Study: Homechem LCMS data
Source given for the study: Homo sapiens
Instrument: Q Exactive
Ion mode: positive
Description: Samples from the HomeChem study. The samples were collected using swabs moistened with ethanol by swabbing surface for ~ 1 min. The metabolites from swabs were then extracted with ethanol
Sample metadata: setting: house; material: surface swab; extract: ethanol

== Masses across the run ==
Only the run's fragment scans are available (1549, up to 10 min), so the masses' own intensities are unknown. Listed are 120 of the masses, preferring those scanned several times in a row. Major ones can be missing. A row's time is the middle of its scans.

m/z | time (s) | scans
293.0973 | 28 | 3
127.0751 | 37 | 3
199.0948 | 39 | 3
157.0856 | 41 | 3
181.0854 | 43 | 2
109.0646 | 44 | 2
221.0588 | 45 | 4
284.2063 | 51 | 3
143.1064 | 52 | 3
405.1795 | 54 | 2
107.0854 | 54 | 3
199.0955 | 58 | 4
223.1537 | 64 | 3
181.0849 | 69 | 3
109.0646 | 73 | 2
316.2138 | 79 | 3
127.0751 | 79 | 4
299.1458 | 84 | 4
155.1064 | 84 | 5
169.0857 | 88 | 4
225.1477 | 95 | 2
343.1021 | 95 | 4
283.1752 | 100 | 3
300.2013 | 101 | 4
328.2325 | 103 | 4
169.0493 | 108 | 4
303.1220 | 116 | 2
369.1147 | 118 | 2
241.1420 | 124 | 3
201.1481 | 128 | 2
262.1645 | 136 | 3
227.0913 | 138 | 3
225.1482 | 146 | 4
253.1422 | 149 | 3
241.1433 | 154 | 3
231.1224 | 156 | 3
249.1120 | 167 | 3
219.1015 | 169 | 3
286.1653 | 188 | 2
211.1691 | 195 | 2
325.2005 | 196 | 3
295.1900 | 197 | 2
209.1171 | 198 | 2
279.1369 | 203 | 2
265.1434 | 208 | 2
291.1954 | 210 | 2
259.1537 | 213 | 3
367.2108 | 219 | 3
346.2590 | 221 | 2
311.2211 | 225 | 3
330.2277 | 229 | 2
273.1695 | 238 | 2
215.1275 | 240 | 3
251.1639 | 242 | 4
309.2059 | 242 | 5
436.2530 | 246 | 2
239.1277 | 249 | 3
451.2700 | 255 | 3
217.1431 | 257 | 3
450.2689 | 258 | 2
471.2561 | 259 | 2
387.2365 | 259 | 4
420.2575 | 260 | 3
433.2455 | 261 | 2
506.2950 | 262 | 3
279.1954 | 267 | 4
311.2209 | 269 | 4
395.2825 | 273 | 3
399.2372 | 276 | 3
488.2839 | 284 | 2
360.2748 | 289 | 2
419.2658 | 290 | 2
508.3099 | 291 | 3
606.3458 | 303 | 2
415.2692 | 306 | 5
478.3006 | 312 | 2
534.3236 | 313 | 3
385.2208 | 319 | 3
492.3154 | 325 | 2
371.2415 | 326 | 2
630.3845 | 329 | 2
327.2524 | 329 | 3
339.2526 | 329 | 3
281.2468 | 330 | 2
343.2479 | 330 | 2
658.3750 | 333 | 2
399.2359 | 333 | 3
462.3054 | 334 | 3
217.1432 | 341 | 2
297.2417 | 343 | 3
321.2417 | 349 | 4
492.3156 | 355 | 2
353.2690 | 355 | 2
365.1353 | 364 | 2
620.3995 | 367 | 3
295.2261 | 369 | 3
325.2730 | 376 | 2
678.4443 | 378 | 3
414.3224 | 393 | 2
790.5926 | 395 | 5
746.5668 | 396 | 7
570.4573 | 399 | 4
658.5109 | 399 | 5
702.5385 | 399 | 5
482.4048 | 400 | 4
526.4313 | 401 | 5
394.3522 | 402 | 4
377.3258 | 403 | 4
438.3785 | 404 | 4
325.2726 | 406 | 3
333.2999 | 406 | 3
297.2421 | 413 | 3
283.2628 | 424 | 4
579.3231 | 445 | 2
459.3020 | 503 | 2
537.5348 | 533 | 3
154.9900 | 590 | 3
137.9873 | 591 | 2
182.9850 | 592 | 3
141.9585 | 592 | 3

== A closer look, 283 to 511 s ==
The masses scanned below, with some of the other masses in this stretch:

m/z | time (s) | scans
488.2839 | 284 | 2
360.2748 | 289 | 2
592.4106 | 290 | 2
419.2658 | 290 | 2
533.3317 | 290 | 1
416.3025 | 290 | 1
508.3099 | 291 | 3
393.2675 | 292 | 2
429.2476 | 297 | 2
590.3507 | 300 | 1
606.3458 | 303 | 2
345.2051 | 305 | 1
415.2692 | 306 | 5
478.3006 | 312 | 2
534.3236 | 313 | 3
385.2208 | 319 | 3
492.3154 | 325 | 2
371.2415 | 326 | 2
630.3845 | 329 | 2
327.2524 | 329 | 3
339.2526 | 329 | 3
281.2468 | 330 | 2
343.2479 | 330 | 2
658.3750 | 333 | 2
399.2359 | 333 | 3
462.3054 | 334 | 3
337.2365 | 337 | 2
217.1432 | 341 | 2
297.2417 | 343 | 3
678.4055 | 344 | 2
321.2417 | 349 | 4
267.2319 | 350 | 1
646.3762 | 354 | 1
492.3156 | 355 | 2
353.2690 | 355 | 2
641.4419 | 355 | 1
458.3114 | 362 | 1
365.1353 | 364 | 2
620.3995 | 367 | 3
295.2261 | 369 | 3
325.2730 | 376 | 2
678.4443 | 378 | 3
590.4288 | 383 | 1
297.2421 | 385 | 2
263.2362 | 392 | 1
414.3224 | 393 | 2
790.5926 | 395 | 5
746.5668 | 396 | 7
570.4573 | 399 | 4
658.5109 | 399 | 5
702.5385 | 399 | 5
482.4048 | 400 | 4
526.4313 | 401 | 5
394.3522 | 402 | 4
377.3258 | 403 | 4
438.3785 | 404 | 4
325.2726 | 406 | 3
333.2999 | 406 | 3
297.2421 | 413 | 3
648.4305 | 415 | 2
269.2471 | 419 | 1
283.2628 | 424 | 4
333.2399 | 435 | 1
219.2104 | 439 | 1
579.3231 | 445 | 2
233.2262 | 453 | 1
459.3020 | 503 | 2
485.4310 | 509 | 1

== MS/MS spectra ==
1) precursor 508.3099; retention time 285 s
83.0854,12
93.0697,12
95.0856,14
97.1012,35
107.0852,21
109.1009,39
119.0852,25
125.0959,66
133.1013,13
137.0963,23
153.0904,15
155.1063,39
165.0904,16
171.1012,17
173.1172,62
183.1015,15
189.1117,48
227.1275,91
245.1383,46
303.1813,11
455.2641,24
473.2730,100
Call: C24H46NO10+; most likely C24H42O10 as [M+NH4]+. No structure assigned. (p = 0.79).
Annotated peaks: m/z 473.2730 C24H41O9+ (H2O + NH3 lost); m/z 455.2641 C24H39O8+ (2 H2O + NH3 lost); m/z 303.1813 C15H27O6+; m/z 245.1383 C12H21O5+; m/z 227.1275 C12H19O4+; m/z 189.1117 C9H17O4+; m/z 183.1015 C10H15O3+; m/z 173.1172 C9H17O3+; m/z 171.1012 C9H15O3+; m/z 165.0904 C10H13O2+; m/z 155.1063 C9H15O2+; m/z 153.0904 C9H13O2+; m/z 137.0963 C9H13O+; m/z 133.1013 C10H13+; m/z 119.0852 C9H11+; m/z 109.1009 C8H13+; m/z 107.0852 C8H11+; m/z 97.1012 C7H13+; m/z 95.0856 C7H11+; m/z 93.0697 C7H9+; m/z 83.0854 C6H11+

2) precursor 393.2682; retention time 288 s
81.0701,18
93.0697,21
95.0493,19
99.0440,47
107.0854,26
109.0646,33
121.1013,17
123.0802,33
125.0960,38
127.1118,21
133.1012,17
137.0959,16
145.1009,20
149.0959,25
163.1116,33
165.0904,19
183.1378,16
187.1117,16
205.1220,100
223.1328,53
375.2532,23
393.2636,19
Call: Low-mass fragments fit 163.1116 C11H15O+, 149.0959 C10H13O+, 145.1009 C11H13+, 137.0959 C9H13O+, 133.1012 C10H13+, 127.1118 C8H15O+, 109.0646 C7H9O+, 107.0854 C8H11+, 99.0440 C5H7O2+, 95.0493 C6H7O+, 93.0697 C7H9+, 81.0701 C6H9+.

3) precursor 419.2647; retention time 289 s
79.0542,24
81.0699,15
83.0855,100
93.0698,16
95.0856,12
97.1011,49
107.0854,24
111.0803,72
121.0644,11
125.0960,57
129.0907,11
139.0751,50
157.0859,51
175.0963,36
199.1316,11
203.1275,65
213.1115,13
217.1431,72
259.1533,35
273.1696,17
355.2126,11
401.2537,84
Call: Ion formula probably C21H39O8+. (p = 0.58).
Annotated peaks: m/z 401.2537 C21H37O7+ (H2O lost); m/z 355.2126 C19H31O6+; m/z 273.1696 C14H25O5+; m/z 259.1533 C13H23O5+; m/z 217.1431 C11H21O4+; m/z 213.1115 C11H17O4+; m/z 203.1275 C10H19O4+; m/z 199.1316 C11H19O3+; m/z 175.0963 C8H15O4+; m/z 157.0859 C8H13O3+; m/z 139.0751 C8H11O2+; m/z 129.0907 C7H13O2+; m/z 121.0644 C8H9O+; m/z 111.0803 C7H11O+; m/z 107.0854 C8H11+; m/z 97.1011 C7H13+; m/z 95.0856 C7H11+; m/z 93.0698 C7H9+; m/z 83.0855 C6H11+; m/z 81.0699 C6H9+; m/z 79.0542 C6H7+

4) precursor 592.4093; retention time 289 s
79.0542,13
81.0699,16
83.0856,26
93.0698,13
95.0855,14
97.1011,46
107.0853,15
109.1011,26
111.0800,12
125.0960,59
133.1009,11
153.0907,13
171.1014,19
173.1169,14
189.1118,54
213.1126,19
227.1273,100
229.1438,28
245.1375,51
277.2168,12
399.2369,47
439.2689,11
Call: Candidate ion formulas, none certain: C36H54N3O4+ 0.11. Low-mass fragments fit 171.1014 C9H15O3+, 133.1009 C10H13+, 109.1011 C8H13+, 107.0853 C8H11+, 97.1011 C7H13+, 95.0855 C7H11+, 93.0698 C7H9+, 83.0856 C6H11+, 81.0699 C6H9+, 79.0542 C6H7+.

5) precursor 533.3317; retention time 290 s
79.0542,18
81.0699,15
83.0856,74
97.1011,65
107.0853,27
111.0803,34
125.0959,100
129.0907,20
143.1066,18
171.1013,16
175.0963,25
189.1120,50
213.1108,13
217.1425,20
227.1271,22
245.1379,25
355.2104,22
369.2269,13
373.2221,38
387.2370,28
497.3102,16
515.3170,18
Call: Ion formula probably C27H49O10+.
Annotated peaks: m/z 497.3102 C27H45O8+ (2 H2O lost); m/z 387.2370 C20H35O7+; m/z 373.2221 C19H33O7+; m/z 369.2269 C20H33O6+; m/z 355.2104 C19H31O6+; m/z 245.1379 C12H21O5+; m/z 227.1271 C12H19O4+; m/z 217.1425 C11H21O4+; m/z 213.1108 C11H17O4+; m/z 189.1120 C9H17O4+; m/z 175.0963 C8H15O4+; m/z 171.1013 C9H15O3+; m/z 143.1066 C8H15O2+; m/z 129.0907 C7H13O2+; m/z 111.0803 C7H11O+; m/z 107.0853 C8H11+; m/z 97.1011 C7H13+; m/z 83.0856 C6H11+; m/z 81.0699 C6H9+; m/z 79.0542 C6H7+

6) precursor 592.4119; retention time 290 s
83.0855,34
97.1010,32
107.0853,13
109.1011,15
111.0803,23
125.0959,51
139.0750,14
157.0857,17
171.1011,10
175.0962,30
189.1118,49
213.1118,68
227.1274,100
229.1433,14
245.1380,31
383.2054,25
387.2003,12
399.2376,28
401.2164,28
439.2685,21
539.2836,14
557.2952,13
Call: Low-mass fragments fit 157.0857 C8H13O3+, 111.0803 C7H11O+, 109.1011 C8H13+, 107.0853 C8H11+, 97.1010 C7H13+, 83.0855 C6H11+.

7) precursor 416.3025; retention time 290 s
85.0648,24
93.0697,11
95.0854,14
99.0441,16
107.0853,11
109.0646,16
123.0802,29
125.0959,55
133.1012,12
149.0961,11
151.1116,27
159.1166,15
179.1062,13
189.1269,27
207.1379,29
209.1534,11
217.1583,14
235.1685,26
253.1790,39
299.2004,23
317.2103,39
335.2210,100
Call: Low-mass fragments fit 159.1166 C12H15+, 151.1116 C10H15O+, 149.0961 C10H13O+, 133.1012 C10H13+, 109.0646 C7H9O+, 107.0853 C8H11+, 99.0441 C5H7O2+, 95.0854 C7H11+, 93.0697 C7H9+, 85.0648 C5H9O+.

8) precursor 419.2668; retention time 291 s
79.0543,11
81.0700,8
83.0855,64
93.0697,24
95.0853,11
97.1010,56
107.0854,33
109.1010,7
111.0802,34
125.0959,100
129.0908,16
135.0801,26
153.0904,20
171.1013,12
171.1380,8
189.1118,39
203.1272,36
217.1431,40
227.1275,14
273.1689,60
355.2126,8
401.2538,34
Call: Candidate ion formulas, none certain: C25H36N2NaO2+ 0.12. Low-mass fragments fit 171.1380 C10H19O2+, 171.1013 C9H15O3+, 129.0908 C7H13O2+, 109.1010 C8H13+, 107.0854 C8H11+, 97.1010 C7H13+, 95.0853 C7H11+, 93.0697 C7H9+, 83.0855 C6H11+, 81.0700 C6H9+, 79.0543 C6H7+.

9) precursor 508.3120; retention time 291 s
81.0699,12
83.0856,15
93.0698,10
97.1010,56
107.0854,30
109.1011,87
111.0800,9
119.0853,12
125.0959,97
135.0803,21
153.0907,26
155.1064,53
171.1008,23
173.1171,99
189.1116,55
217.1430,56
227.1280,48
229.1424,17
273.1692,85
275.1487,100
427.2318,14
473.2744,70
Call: C24H46NO10+; most likely C24H42O10 as [M+NH4]+. No structure assigned. (p = 0.86).
Annotated peaks: m/z 473.2744 C24H41O9+ (H2O + NH3 lost); m/z 427.2318 C22H35O8+; m/z 275.1487 C13H23O6+; m/z 273.1692 C14H25O5+; m/z 229.1424 C12H21O4+; m/z 227.1280 C12H19O4+; m/z 217.1430 C11H21O4+; m/z 189.1116 C9H17O4+; m/z 173.1171 C9H17O3+; m/z 171.1008 C9H15O3+; m/z 155.1064 C9H15O2+; m/z 153.0907 C9H13O2+; m/z 119.0853 C9H11+; m/z 111.0800 C7H11O+; m/z 109.1011 C8H13+; m/z 107.0854 C8H11+; m/z 97.1010 C7H13+; m/z 93.0698 C7H9+; m/z 83.0856 C6H11+; m/z 81.0699 C6H9+

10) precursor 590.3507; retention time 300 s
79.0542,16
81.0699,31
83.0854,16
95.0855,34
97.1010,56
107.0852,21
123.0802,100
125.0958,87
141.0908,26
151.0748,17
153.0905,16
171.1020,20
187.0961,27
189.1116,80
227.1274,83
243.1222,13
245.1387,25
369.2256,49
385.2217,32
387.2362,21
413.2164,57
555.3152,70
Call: Ion formula probably C29H52NO11+. (p = 0.67).
Annotated peaks: m/z 555.3152 C29H47O10+ (H2O + NH3 lost); m/z 413.2164 C21H33O8+; m/z 387.2362 C20H35O7+; m/z 385.2217 C20H33O7+; m/z 369.2256 C20H33O6+; m/z 245.1387 C12H21O5+; m/z 243.1222 C12H19O5+; m/z 227.1274 C12H19O4+; m/z 189.1116 C9H17O4+; m/z 187.0961 C9H15O4+; m/z 171.1020 C9H15O3+; m/z 153.0905 C9H13O2+; m/z 151.0748 C9H11O2+; m/z 141.0908 C8H13O2+; m/z 107.0852 C8H11+; m/z 97.1010 C7H13+; m/z 95.0855 C7H11+; m/z 83.0854 C6H11+; m/z 81.0699 C6H9+; m/z 79.0542 C6H7+

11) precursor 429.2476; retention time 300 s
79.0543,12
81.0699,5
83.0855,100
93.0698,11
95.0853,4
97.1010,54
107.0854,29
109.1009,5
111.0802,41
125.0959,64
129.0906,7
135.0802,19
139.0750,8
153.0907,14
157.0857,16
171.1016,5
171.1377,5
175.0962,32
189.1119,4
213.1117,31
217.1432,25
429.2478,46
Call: Ion formula probably C22H37O8+. (p = 0.80).
Annotated peaks: m/z 429.2478 precursor; m/z 217.1432 C11H21O4+; m/z 213.1117 C11H17O4+; m/z 189.1119 C9H17O4+; m/z 175.0962 C8H15O4+; m/z 171.1377 C10H19O2+; m/z 171.1016 C9H15O3+; m/z 157.0857 C8H13O3+; m/z 153.0907 C9H13O2+; m/z 139.0750 C8H11O2+; m/z 129.0906 C7H13O2+; m/z 111.0802 C7H11O+; m/z 109.1009 C8H13+; m/z 107.0854 C8H11+; m/z 97.1010 C7H13+; m/z 93.0698 C7H9+; m/z 83.0855 C6H11+; m/z 81.0699 C6H9+; m/z 79.0543 C6H7+

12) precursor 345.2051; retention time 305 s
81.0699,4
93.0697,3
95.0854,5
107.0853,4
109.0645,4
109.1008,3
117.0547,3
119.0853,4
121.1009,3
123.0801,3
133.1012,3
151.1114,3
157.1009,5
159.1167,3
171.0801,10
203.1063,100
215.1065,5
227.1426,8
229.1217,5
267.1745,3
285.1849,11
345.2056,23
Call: Composition C21H29O4+; not identified further. (p = 1.00). Class: Prenol lipids.
Annotated peaks: m/z 345.2056 precursor; m/z 285.1849 C19H25O2+ (C2H4O2 lost); m/z 229.1217 C15H17O2+; m/z 227.1426 C16H19O+; m/z 215.1065 C14H15O2+; m/z 203.1063 C13H15O2+; m/z 171.0801 C12H11O+; m/z 157.1009 C12H13+; m/z 119.0853 C9H11+; m/z 107.0853 C8H11+; m/z 95.0854 C7H11+; m/z 81.0699 C6H9+

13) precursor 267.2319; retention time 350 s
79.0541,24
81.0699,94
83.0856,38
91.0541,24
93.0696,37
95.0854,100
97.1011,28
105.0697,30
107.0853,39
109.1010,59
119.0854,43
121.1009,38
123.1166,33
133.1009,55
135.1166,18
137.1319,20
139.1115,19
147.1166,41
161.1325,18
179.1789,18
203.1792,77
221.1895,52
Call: Composition C17H31O2+; not identified further. (p = 1.00).
Annotated peaks: m/z 221.1895 C15H25O+ (C2H6O lost); m/z 203.1792 C15H23+; m/z 179.1789 C13H23+ (C4H8O2 lost); m/z 139.1115 C9H15O+; m/z 137.1319 C10H17+; m/z 135.1166 C10H15+; m/z 133.1009 C10H13+; m/z 123.1166 C9H15+; m/z 119.0854 C9H11+; m/z 109.1010 C8H13+; m/z 107.0853 C8H11+; m/z 105.0697 C8H9+; m/z 97.1011 C7H13+; m/z 95.0854 C7H11+; m/z 93.0696 C7H9+; m/z 91.0541 C7H7+; m/z 83.0856 C6H11+; m/z 81.0699 C6H9+; m/z 79.0541 C6H7+

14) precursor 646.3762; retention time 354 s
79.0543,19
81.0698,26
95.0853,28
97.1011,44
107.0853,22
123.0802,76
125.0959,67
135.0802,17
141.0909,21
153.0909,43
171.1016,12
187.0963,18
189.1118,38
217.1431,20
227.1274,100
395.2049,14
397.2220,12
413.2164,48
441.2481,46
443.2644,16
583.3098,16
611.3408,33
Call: C32H56NO12+; most likely C32H52O12 as [M+NH4]+. No structure assigned. (p = 0.80).
Annotated peaks: m/z 611.3408 C32H51O11+ (H2O + NH3 lost); m/z 583.3098 C30H47O11+; m/z 443.2644 C23H39O8+; m/z 441.2481 C23H37O8+; m/z 413.2164 C21H33O8+; m/z 397.2220 C21H33O7+; m/z 395.2049 C21H31O7+; m/z 227.1274 C12H19O4+; m/z 217.1431 C11H21O4+; m/z 189.1118 C9H17O4+; m/z 187.0963 C9H15O4+; m/z 171.1016 C9H15O3+; m/z 153.0909 C9H13O2+; m/z 141.0909 C8H13O2+; m/z 107.0853 C8H11+; m/z 97.1011 C7H13+; m/z 95.0853 C7H11+; m/z 81.0698 C6H9+; m/z 79.0543 C6H7+

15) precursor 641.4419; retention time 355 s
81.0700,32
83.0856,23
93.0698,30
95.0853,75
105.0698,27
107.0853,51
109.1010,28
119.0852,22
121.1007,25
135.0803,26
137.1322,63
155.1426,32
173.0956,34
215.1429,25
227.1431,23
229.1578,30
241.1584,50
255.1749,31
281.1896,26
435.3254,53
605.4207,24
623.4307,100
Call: Ion formula probably C39H61O7+. This ion alone may not settle the call. (p = 0.68).
Annotated peaks: m/z 623.4307 C39H59O6+ (H2O lost); m/z 605.4207 C39H57O5+ (2 H2O lost); m/z 435.3254 C30H43O2+; m/z 281.1896 C20H25O+; m/z 255.1749 C18H23O+; m/z 241.1584 C17H21O+; m/z 229.1578 C16H21O+; m/z 227.1431 C16H19O+; m/z 215.1429 C15H19O+; m/z 173.0956 C12H13O+; m/z 155.1426 C10H19O+; m/z 137.1322 C10H17+; m/z 119.0852 C9H11+; m/z 109.1010 C8H13+; m/z 107.0853 C8H11+; m/z 105.0698 C8H9+; m/z 95.0853 C7H11+; m/z 93.0698 C7H9+; m/z 83.0856 C6H11+; m/z 81.0700 C6H9+

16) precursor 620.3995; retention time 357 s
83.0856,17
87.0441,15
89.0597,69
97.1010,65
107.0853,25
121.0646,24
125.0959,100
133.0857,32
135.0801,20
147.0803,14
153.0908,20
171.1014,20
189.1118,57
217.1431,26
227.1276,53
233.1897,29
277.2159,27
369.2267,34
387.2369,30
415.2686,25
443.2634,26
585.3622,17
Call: C31H58NO11+; most likely C31H54O11 as [M+NH4]+. No structure assigned. This scan alone may not settle the call. (p = 0.92).
Annotated peaks: m/z 585.3622 C31H53O10+ (H2O + NH3 lost); m/z 443.2634 C23H39O8+; m/z 415.2686 C22H39O7+; m/z 387.2369 C20H35O7+; m/z 369.2267 C20H33O6+; m/z 277.2159 C18H29O2+; m/z 233.1897 C16H25O+; m/z 227.1276 C12H19O4+; m/z 217.1431 C11H21O4+; m/z 189.1118 C9H17O4+; m/z 171.1014 C9H15O3+; m/z 153.0908 C9H13O2+; m/z 147.0803 C10H11O+; m/z 133.0857 C6H13O3+; m/z 121.0646 C8H9O+; m/z 107.0853 C8H11+; m/z 97.1010 C7H13+; m/z 89.0597 C4H9O2+; m/z 87.0441 C4H7O2+; m/z 83.0856 C6H11+

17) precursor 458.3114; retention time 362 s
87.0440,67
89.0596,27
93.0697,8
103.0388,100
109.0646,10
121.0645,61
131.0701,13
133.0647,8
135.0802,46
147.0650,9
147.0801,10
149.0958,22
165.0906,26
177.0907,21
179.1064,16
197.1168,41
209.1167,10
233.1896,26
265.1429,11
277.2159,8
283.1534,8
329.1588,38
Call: C24H44NO7+; most likely C24H40O7 as [M+NH4]+. No structure assigned. (p = 0.83).
Ranked candidates for C24H40O7 [M+NH4]+: CC(C)(C)CC(C)(C)c1ccc(OCCOCCOCCOCCOCC(=O)O)cc1 (in silico): 0.12; CCCCCC(C)(C)c1ccc(OCCOCCOCCOCCOCC(=O)O)cc1: 0.10; not listed: 0.78
Annotated peaks: m/z 329.1588 C16H25O7+; m/z 283.1534 C15H23O5+; m/z 277.2159 C18H29O2+; m/z 233.1896 C16H25O+; m/z 209.1167 C12H17O3+; m/z 197.1168 C11H17O3+; m/z 179.1064 C11H15O2+; m/z 177.0907 C11H13O2+; m/z 165.0906 C10H13O2+; m/z 149.0958 C10H13O+; m/z 147.0801 C10H11O+; m/z 147.0650 C6H11O4+; m/z 133.0647 C9H9O+; m/z 131.0701 C6H11O3+; m/z 121.0645 C8H9O+; m/z 109.0646 C7H9O+; m/z 103.0388 C4H7O3+; m/z 93.0697 C7H9+; m/z 87.0440 C4H7O2+

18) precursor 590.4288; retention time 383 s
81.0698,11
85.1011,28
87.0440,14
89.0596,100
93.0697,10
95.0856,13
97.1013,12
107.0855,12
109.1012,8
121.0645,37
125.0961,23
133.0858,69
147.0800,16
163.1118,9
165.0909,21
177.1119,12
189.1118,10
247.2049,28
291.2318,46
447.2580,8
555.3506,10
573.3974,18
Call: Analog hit: Nonoxynol-9 | CCCCCCCCCc1ccc(OCCOCCOCCOCCOCCOCCOCCOCCOCCO)cc1 | [M+NH4]+ | delta -44.0262 | -C2H4O. (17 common, 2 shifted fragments) That gives C31H56O9 ([M+NH4]+). The link is tentative.
Annotated peaks: m/z 573.3974 C31H57O9+ (NH3 lost); m/z 447.2580 C22H39O9+; m/z 291.2318 C19H31O2+; m/z 247.2049 C17H27O+; m/z 165.0909 C10H13O2+; m/z 163.1118 C11H15O+; m/z 147.0800 C10H11O+; m/z 121.0645 C8H9O+; m/z 93.0697 C7H9+; m/z 87.0440 C4H7O2+; m/z 85.1011 C6H13+

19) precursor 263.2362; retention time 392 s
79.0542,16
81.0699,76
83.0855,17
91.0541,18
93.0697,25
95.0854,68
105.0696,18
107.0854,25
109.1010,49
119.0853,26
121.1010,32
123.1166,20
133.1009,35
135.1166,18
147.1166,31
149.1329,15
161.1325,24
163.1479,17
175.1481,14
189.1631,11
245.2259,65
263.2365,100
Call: Composition C18H31O+; not identified further. (p = 1.00). Class: Fatty Acyls.
Annotated peaks: m/z 263.2365 precursor; m/z 245.2259 C18H29+ (H2O lost); m/z 189.1631 C14H21+ (C4H10O lost); m/z 175.1481 C13H19+ (C5H12O lost); m/z 163.1479 C12H19+; m/z 161.1325 C12H17+; m/z 149.1329 C11H17+; m/z 147.1166 C11H15+; m/z 135.1166 C10H15+; m/z 133.1009 C10H13+; m/z 123.1166 C9H15+; m/z 119.0853 C9H11+; m/z 109.1010 C8H13+; m/z 107.0854 C8H11+; m/z 105.0696 C8H9+; m/z 95.0854 C7H11+; m/z 93.0697 C7H9+; m/z 91.0541 C7H7+; m/z 83.0855 C6H11+; m/z 81.0699 C6H9+; m/z 79.0542 C6H7+

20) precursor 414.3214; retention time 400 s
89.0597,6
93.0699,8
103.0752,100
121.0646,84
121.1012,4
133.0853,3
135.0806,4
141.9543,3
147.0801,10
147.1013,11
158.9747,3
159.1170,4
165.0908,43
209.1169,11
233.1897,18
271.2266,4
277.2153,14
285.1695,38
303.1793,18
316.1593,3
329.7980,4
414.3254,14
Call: C23H44NO5+; most likely C23H40O5 as [M+NH4]+. No structure assigned. (p = 0.99). Class: Benzene and substituted derivatives.
Ranked candidates for C23H40O5 [M+NH4]+: COCCOCCOCCOCCOc1ccc(C(C)(C)CC(C)(C)C)cc1 (in silico): 0.22; not listed: 0.78
Annotated peaks: m/z 414.3254 precursor; m/z 285.1695 C15H25O5+; m/z 209.1169 C12H17O3+; m/z 165.0908 C10H13O2+; m/z 159.1170 C12H15+; m/z 147.1013 C7H15O3+; m/z 147.0801 C10H11O+; m/z 121.0646 C8H9O+; m/z 103.0752 C5H11O2+; m/z 93.0699 C7H9+

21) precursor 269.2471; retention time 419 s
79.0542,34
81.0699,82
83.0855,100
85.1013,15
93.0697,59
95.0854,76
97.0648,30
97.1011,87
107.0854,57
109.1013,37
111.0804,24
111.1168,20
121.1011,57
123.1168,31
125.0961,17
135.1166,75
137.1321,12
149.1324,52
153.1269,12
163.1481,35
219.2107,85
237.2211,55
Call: Composition C17H33O2+; not identified further. (p = 1.00). Class: Fatty Acyls.
Ranked candidates for C17H34O3 [M+H-H2O]+: methyl 7-hydroxyhexadecanoate, CCCCCCCCCC(O)CCCCCC(=O)OC: 0.07; methyl 10-hydroxyhexadecanoate, CCCCCCC(O)CCCCCCCCC(=O)OC: 0.07; methyl 8-hydroxyhexadecanoate, CCCCCCCCC(O)CCCCCCC(=O)OC: 0.06; methyl 6-hydroxyhexadecanoate, CCCCCCCCCCC(O)CCCCC(=O)OC: 0.05; methyl 9-hydroxyhexadecanoate, CCCCCCCC(O)CCCCCCCC(=O)OC: 0.03; not listed: 0.72
Annotated peaks: m/z 237.2211 C16H29O+ (CH4O lost); m/z 219.2107 C16H27+; m/z 153.1269 C10H17O+; m/z 137.1321 C10H17+; m/z 135.1166 C10H15+; m/z 123.1168 C9H15+; m/z 111.1168 C8H15+; m/z 111.0804 C7H11O+; m/z 109.1013 C8H13+; m/z 107.0854 C8H11+; m/z 97.1011 C7H13+; m/z 97.0648 C6H9O+; m/z 95.0854 C7H11+; m/z 93.0697 C7H9+; m/z 85.1013 C6H13+; m/z 83.0855 C6H11+; m/z 81.0699 C6H9+; m/z 79.0542 C6H7+

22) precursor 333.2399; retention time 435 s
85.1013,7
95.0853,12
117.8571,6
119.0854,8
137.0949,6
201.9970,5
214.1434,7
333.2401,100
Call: Composition C19H34NaO3+; not identified further. This ion alone may not settle the call. (p = 0.98).
Annotated peaks: m/z 333.2401 precursor; m/z 119.0854 C9H11+; m/z 95.0853 C7H11+; m/z 85.1013 C6H13+

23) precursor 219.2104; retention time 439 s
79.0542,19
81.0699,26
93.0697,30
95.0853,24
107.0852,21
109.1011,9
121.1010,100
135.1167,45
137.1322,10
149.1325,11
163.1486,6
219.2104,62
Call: Composition C16H27+; not identified further. (p = 1.00).
Annotated peaks: m/z 219.2104 precursor; m/z 163.1486 C12H19+ (C4H8 lost); m/z 149.1325 C11H17+ (C5H10 lost); m/z 137.1322 C10H17+ (C6H10 lost); m/z 135.1167 C10H15+ (C6H12 lost); m/z 109.1011 C8H13+; m/z 107.0852 C8H11+; m/z 95.0853 C7H11+; m/z 93.0697 C7H9+; m/z 81.0699 C6H9+; m/z 79.0542 C6H7+

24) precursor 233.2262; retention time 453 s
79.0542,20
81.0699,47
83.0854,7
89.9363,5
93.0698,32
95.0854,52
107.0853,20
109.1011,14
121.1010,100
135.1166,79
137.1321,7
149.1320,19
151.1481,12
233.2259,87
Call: Composition C17H29+; not identified further. (p = 1.00).
Annotated peaks: m/z 233.2259 precursor; m/z 151.1481 C11H19+ (C6H10 lost); m/z 149.1320 C11H17+ (C6H12 lost); m/z 137.1321 C10H17+ (C7H12 lost); m/z 135.1166 C10H15+ (C7H14 lost); m/z 109.1011 C8H13+; m/z 107.0853 C8H11+; m/z 95.0854 C7H11+; m/z 93.0698 C7H9+; m/z 83.0854 C6H11+; m/z 81.0699 C6H9+; m/z 79.0542 C6H7+

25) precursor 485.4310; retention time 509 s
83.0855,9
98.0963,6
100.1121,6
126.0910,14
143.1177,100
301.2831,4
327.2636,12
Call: [M+H]+ of C28H56N2O4; a weak lead is decyl N-[6-(decoxycarbonylamino)hexyl]carbamate, CCCCCCCCCCOC(=O)NCCCCCCNC(=O)OCCCCCCCCCC or something close to it. (p = 0.50). Class: Carboxylic acids and derivatives.
Annotated peaks: m/z 327.2636 C18H35N2O3+; m/z 301.2831 C17H37N2O2+; m/z 143.1177 C7H15N2O+; m/z 126.0910 C7H12NO+; m/z 100.1121 C6H14N+; m/z 98.0963 C6H12N+; m/z 83.0855 C6H11+

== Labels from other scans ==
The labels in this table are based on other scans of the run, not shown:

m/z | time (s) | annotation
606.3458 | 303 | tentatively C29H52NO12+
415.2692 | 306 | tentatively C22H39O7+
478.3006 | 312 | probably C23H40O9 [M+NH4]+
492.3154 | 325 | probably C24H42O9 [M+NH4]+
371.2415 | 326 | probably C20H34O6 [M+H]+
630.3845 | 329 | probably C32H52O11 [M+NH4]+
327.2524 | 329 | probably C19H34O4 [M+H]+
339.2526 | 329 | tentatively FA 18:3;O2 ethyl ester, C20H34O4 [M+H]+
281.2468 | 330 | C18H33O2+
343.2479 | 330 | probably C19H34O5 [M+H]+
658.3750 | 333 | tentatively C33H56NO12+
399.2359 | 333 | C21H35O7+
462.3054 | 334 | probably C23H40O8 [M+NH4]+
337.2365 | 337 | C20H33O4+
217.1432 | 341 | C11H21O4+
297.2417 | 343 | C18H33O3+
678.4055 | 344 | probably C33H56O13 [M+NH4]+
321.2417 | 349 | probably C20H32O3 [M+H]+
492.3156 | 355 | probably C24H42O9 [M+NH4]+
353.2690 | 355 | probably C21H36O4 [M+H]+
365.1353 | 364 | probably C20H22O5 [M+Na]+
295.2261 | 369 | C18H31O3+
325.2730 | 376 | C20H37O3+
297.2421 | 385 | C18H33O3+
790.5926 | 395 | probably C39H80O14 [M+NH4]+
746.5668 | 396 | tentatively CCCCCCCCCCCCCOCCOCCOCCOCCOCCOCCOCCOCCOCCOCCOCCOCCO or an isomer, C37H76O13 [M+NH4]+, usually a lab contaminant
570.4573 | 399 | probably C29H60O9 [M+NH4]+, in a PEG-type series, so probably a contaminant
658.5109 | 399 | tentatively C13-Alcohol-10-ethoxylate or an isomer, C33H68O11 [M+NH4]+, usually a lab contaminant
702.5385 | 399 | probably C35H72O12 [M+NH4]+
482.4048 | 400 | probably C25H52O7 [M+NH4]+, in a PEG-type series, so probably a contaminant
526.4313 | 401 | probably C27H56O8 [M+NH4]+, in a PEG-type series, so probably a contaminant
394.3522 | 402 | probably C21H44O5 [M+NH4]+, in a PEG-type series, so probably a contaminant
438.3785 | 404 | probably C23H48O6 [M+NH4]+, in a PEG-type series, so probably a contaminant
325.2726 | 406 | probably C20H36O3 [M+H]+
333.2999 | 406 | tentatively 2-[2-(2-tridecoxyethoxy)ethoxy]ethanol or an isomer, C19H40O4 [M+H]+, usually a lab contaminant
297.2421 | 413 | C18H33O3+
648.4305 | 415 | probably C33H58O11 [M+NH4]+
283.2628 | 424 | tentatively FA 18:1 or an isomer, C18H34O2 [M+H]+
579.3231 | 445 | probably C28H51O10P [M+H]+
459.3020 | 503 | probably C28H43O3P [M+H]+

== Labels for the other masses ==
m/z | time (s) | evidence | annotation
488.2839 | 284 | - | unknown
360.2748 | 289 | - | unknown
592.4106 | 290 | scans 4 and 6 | unknown
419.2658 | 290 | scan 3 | tentatively C21H39O8+
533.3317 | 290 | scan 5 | tentatively C27H49O10+
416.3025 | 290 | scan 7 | unknown
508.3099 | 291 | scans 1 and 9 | probably C24H42O10 [M+NH4]+
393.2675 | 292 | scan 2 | unknown
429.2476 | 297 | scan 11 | tentatively C22H37O8+
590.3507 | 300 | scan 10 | tentatively C29H52NO11+
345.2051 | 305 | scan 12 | C21H29O4+
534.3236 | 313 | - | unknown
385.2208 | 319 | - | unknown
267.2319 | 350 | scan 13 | C17H31O2+
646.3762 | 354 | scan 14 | probably C32H52O12 [M+NH4]+
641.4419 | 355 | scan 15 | tentatively C39H61O7+
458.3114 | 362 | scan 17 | probably C24H40O7 [M+NH4]+
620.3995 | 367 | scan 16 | probably C31H54O11 [M+NH4]+
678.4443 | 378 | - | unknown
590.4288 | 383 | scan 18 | probably C31H56O9 [M+NH4]+, in a PEG-type series, so probably a contaminant
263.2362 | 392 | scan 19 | C18H31O+
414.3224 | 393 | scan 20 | probably C23H40O5 [M+NH4]+, in a PEG-type series, so probably a contaminant
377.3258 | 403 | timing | probably [M+H]+ of the molecule that gives 394.3522 (C21H44O5), in a PEG-type series, so probably a contaminant
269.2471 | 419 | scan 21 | C17H33O2+
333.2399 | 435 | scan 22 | probably C19H34NaO3+
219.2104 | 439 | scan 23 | C16H27+
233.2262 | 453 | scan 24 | C17H29+
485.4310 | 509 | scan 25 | tentatively decyl N-[6-(decoxycarbonylamino)hexyl]carbamate or an isomer, C28H56N2O4 [M+H]+

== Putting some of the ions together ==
- At 402 s, 2 masses probably come from one molecule, C21H44O5, in a PEG-type series, so probably a contaminant: 394.3522 [M+NH4]+ and 377.3258 [M+H]+.